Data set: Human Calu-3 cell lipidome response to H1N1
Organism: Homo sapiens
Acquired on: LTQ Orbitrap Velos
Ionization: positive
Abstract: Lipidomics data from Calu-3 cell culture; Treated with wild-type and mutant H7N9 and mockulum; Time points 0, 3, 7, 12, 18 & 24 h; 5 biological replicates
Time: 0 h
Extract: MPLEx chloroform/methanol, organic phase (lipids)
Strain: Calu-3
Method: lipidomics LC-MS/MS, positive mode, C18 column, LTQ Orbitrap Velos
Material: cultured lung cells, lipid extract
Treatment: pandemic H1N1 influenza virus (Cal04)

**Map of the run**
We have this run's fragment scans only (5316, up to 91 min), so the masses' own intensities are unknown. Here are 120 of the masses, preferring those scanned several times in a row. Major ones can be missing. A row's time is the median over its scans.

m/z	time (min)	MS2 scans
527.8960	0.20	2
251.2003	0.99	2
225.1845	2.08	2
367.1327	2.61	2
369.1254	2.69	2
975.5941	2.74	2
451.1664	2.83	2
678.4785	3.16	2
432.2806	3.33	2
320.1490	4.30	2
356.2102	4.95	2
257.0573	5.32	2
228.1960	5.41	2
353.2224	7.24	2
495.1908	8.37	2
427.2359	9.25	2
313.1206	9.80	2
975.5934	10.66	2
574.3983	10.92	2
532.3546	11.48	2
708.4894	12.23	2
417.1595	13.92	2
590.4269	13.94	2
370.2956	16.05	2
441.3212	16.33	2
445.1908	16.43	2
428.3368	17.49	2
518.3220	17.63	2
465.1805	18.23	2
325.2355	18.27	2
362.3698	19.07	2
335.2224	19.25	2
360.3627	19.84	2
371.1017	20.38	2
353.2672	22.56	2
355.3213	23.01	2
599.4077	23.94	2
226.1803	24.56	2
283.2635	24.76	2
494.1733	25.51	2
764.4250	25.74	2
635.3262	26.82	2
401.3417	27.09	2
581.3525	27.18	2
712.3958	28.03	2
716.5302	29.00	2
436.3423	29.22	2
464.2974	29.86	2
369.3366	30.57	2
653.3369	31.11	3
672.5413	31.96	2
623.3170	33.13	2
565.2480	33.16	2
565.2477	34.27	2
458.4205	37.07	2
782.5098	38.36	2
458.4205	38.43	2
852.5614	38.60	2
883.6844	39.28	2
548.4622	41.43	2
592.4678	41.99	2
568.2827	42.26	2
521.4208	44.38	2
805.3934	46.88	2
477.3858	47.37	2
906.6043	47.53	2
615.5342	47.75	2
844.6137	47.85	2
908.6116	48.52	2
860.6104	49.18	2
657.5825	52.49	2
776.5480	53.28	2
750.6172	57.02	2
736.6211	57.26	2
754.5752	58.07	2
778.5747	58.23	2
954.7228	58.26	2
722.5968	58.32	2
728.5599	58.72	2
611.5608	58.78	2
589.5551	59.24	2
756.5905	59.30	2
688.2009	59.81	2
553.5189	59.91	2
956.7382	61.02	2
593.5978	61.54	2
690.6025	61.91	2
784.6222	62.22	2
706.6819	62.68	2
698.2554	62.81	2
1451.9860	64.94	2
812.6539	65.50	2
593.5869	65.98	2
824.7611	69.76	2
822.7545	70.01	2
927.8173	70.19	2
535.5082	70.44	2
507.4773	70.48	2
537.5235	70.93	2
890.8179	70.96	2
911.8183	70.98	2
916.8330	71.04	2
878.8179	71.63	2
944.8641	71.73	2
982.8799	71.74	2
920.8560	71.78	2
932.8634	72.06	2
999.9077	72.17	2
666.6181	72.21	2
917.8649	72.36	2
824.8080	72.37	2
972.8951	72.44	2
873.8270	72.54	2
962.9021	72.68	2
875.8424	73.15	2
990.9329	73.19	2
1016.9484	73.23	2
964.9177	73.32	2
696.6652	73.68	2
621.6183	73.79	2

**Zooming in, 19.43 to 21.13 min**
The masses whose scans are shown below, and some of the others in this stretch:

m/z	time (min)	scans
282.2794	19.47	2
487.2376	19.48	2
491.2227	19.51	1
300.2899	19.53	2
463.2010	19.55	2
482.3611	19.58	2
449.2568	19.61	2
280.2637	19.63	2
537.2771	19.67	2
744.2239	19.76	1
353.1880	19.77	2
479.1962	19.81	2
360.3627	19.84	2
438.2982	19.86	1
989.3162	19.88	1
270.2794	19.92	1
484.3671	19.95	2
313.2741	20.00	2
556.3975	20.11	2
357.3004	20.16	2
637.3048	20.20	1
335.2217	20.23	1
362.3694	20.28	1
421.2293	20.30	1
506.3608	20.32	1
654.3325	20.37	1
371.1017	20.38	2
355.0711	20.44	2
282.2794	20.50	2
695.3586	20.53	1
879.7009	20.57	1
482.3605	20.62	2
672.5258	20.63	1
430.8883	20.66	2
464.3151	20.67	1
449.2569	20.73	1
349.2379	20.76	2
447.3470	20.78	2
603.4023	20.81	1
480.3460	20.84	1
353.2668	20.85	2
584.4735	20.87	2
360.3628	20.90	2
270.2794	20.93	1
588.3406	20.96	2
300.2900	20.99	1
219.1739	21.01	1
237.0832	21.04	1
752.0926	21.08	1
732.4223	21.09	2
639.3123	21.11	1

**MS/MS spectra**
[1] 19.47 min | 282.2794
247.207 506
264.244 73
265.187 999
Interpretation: Best ion formula, uncertain: C18H36NO+. A better scan would help confirm this. Some main peaks are unassigned, so the spectrum may be mixed.

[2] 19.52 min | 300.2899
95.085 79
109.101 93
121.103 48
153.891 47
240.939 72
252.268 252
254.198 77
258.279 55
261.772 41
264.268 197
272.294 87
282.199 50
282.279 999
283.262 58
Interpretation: Ion C18H38NO2+, likely [M+H]+ of C18H37NO2; structure open.
Assigned peaks:
  283.262: C18H35O2+
  282.279: C18H36NO+
  272.294: C17H38NO+
  264.268: C18H34N+
  258.279: C16H36NO+
  252.268: C17H34N+
  109.101: C8H13+
  95.085: C7H11+

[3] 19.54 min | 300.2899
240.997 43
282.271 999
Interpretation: Best ion formula, uncertain: C18H38NO2+. Some main peaks are unassigned, so the spectrum may be mixed.

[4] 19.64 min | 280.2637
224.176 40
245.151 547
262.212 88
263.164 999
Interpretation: The ion is C18H34NO+. A better scan would help confirm this. Some main peaks are unassigned, so the spectrum may be mixed.

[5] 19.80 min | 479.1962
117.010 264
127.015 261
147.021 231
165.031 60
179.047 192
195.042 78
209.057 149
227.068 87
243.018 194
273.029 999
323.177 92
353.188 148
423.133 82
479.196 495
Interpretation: Ion C21H37O8P2+, likely [M+H]+ of C21H36O8P2; structure open.
Possible structures for C21H36O8P2 [M+H]+ (probability):
  COP(=O)(OC)OCC1(CO)COP(Oc2ccc(C(C)(C)C)cc2C(C)(C)C)OC1 (in silico), p=0.13
  other, p=0.87
Assigned peaks:
  479.196: C21H37O8P2+ precursor
  423.133: C17H29O8P2+
  353.188: C19H30O4P+
  323.177: C18H28O3P+
  273.029: C7H15O7P2+
  243.018: C6H13O6P2+
  209.057: C7H14O5P+
  195.042: C6H12O5P+
  179.047: C6H12O4P+
  165.031: C5H10O4P+
  147.021: C5H8O3P+
  127.015: C2H8O4P+

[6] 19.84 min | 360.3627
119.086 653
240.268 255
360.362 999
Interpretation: The ion is C25H46N+.
Assigned peaks:
  360.362: C25H46N+ precursor
  240.268: C16H34N+
  119.086: C9H11+

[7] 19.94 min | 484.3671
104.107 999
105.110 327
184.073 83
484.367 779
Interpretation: Best ion formula, uncertain: C24H53NO6P+. The selected precursor is its M+2 isotope peak.

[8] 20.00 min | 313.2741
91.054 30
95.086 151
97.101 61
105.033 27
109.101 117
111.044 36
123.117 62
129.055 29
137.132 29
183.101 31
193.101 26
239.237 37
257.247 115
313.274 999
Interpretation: Tentatively the lipid MG 16:0 (C19H38O4, [M+H-H2O]+).
Assigned peaks:
  313.274: C19H37O3+ precursor
  257.247: C16H33O2+
  239.237: C16H31O+
  137.132: C10H17+
  129.055: C6H9O3+
  123.117: C9H15+
  111.044: C6H7O2+
  109.101: C8H13+
  97.101: C7H13+
  95.086: C7H11+
  91.054: C7H7+

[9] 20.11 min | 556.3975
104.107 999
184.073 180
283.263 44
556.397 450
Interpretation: Fragments with one fitting formula: 104.107 C5H14NO+. Tentative formulas, best first: C27H59NO8P+ 0.42; C34H54NO5+ 0.20.

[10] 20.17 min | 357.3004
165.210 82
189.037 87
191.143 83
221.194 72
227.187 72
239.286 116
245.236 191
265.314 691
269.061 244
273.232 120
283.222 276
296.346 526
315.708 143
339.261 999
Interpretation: Best ion formula, uncertain: C21H41O4+. A better scan would help confirm this.

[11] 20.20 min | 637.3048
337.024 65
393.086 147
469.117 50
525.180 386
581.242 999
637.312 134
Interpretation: Losses from the precursor: C4H8 to 581.242. Tentative formulas, best first: C27H50NaO15+ 0.31; C29H49O15+ 0.20.

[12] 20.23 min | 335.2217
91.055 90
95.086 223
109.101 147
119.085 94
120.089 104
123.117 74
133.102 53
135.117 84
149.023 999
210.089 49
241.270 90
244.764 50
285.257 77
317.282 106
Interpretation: Best ion formula, uncertain: C20H31O4+.
Assigned peaks:
  149.023: C8H5O3+
  135.117: C10H15+
  133.102: C10H13+
  123.117: C9H15+
  119.085: C9H11+
  109.101: C8H13+
  95.086: C7H11+
  91.055: C7H7+

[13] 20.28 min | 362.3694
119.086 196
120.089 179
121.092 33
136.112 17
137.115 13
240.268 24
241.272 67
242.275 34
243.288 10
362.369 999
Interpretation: Fragments with one fitting formula: 136.112 C9H14N+, 119.086 C9H11+.

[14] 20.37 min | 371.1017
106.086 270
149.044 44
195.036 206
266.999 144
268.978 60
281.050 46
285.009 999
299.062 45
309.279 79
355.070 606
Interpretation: Reads as siloxane background ion.

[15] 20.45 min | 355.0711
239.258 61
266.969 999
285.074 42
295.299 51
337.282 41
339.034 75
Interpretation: Reads as siloxane background ion. A better scan would help confirm this.

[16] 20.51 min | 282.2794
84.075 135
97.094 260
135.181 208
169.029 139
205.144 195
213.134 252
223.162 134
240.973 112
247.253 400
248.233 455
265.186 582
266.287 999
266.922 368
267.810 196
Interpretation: Best ion formula, uncertain: C18H36NO+.

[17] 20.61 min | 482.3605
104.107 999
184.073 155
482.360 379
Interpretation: Likely the lipid LPC O-16:0 (C24H52NO6P, [M+H]+).
Assigned peaks:
  482.360: C24H53NO6P+ precursor
  184.073: C5H15NO4P+
  104.107: C5H14NO+

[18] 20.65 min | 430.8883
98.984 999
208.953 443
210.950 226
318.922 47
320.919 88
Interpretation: Reads as inorganic or metal-containing ion.

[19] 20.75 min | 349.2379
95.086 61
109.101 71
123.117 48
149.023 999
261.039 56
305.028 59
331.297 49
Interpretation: Tentative formulas, best first: C21H33O4+ 0.77. Top candidate: [M+H]+ of C21H32O4. Assuming C21H33O4+: peaks explained: 149.023 C8H5O3+, 123.117 C9H15+, 109.101 C8H13+, 95.086 C7H11+.

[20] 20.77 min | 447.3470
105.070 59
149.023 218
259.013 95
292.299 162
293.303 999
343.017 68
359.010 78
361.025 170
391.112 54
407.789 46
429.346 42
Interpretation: Best ion formula, uncertain: C28H47O4+. A better scan would help confirm this.

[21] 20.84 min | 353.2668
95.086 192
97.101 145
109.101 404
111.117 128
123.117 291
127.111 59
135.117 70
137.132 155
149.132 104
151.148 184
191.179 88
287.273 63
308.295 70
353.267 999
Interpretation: Fragments with one fitting formula: 151.148 C11H19+, 149.132 C11H17+, 137.132 C10H17+, 135.117 C10H15+, 123.117 C9H15+, 111.117 C8H15+, 109.101 C8H13+, 97.101 C7H13+, 95.086 C7H11+.

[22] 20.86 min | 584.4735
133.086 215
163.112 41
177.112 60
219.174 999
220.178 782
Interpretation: Ion C30H66NO9+, likely [M+NH4]+ of C30H62O9; structure open.
Possible structures for C30H62O9 [M+NH4]+ (probability):
  CCCCCCCCCCCCCCOCCOCCOCCOCCOCCOCCOCCOCCO, p=0.50
  other, p=0.50
Assigned peaks:
  219.174: C15H23O+
  177.112: C8H17O4+
  163.112: C11H15O+
  133.086: C6H13O3+

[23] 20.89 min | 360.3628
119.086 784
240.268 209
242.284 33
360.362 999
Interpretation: The ion is C25H46N+. Likely class: Benzene and substituted derivatives.
Assigned peaks:
  360.362: C25H46N+ precursor
  242.284: C16H36N+
  240.268: C16H34N+
  119.086: C9H11+

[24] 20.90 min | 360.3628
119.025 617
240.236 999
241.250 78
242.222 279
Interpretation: The ion is C25H46N+. A better scan would help confirm this.

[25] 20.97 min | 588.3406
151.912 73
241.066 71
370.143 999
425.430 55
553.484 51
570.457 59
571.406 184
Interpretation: Likely CC(C)(C)c1cc(Cn2c(=O)[nH]c(=O)n(Cc3cc(C(C)(C)C)c(O)c(C(C)(C)C)c3)c2=O)cc(C(C)(C)C)c1O (C33H47N3O5, [M+Na]+). A better scan would help confirm this.
Possible structures for C33H47N3O5 [M+Na]+ (probability):
  CC(C)(C)c1cc(Cn2c(=O)[nH]c(=O)n(Cc3cc(C(C)(C)C)c(O)c(C(C)(C)C)c3)c2=O)cc(C(C)(C)C)c1O, p=0.71
  other, p=0.29
Assigned peaks:
  370.143: C22H21NNaO3+

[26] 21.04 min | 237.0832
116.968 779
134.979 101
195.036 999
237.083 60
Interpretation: Reads as inorganic or metal-containing ion.

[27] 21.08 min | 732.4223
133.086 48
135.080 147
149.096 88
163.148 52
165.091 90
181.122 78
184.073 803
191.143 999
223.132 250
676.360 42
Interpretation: Fragments with one fitting formula: 163.148 C12H19+, 149.096 C10H13O+, 135.080 C9H11O+. Tentative formulas, best first: C40H63NO9P+ 0.11.

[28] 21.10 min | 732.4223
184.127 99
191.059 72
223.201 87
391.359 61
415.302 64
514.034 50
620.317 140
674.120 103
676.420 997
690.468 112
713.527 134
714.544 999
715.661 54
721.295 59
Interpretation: Best ion formula, uncertain: C42H58N3O8+. A better scan would help confirm this.

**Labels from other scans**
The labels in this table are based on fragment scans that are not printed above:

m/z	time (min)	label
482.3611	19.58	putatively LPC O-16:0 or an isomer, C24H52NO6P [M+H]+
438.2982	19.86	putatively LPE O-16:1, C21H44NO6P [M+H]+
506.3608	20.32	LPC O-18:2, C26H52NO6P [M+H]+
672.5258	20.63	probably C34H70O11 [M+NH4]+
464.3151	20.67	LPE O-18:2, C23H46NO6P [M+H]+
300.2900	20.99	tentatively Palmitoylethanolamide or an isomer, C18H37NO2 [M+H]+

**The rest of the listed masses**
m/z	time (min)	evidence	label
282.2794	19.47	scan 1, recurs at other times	tentatively C18H36NO+ (the spectrum may be mixed) (perhaps background, or a peak's tail)
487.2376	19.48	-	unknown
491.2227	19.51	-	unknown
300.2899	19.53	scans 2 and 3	probably C18H37NO2 [M+H]+
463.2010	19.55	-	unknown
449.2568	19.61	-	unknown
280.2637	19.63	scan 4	probably C18H34NO+ (the spectrum may be mixed)
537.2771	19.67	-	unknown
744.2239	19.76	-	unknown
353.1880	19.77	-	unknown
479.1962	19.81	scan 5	probably C21H36O8P2 [M+H]+
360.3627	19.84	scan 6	C25H46N+
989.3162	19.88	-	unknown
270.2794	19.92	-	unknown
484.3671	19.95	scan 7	perhaps an isotope peak of C24H53NO6P+
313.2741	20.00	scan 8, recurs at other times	tentatively MG 16:0, C19H38O4 [M+H-H2O]+ (perhaps background, or a peak's tail)
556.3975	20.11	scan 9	unknown
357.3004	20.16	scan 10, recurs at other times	tentatively C21H41O4+ (perhaps background, or a peak's tail)
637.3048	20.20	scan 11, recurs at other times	unknown (perhaps background, or a peak's tail)
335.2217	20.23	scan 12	tentatively C20H31O4+
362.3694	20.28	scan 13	unknown
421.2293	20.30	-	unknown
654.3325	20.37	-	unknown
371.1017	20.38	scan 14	probably a siloxane background ion
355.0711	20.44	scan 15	probably a siloxane background ion
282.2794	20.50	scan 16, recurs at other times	tentatively C18H36NO+ (perhaps background, or a peak's tail)
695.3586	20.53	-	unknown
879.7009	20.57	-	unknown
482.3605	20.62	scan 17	likely LPC O-16:0, C24H52NO6P [M+H]+
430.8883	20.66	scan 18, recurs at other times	probably an inorganic or metal-containing ion (perhaps background, or a peak's tail)
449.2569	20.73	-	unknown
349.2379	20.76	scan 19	unknown
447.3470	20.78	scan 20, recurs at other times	tentatively C28H47O4+ (perhaps background, or a peak's tail)
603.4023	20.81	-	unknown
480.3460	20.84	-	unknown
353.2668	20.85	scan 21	unknown
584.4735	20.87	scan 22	probably C30H62O9 [M+NH4]+
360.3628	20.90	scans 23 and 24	C25H46N+
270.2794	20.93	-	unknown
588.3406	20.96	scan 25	likely CC(C)(C)c1cc(Cn2c(=O)[nH]c(=O)n(Cc3cc(C(C)(C)C)c(O)c(C(C)(C)C)c3)c2=O)cc(C(C)(C)C)c1O, C33H47N3O5 [M+Na]+, usually a lab contaminant
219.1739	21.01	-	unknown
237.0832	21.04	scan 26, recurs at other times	probably an inorganic or metal-containing ion (perhaps background, or a peak's tail)
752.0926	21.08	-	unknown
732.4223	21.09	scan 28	tentatively C42H58N3O8+
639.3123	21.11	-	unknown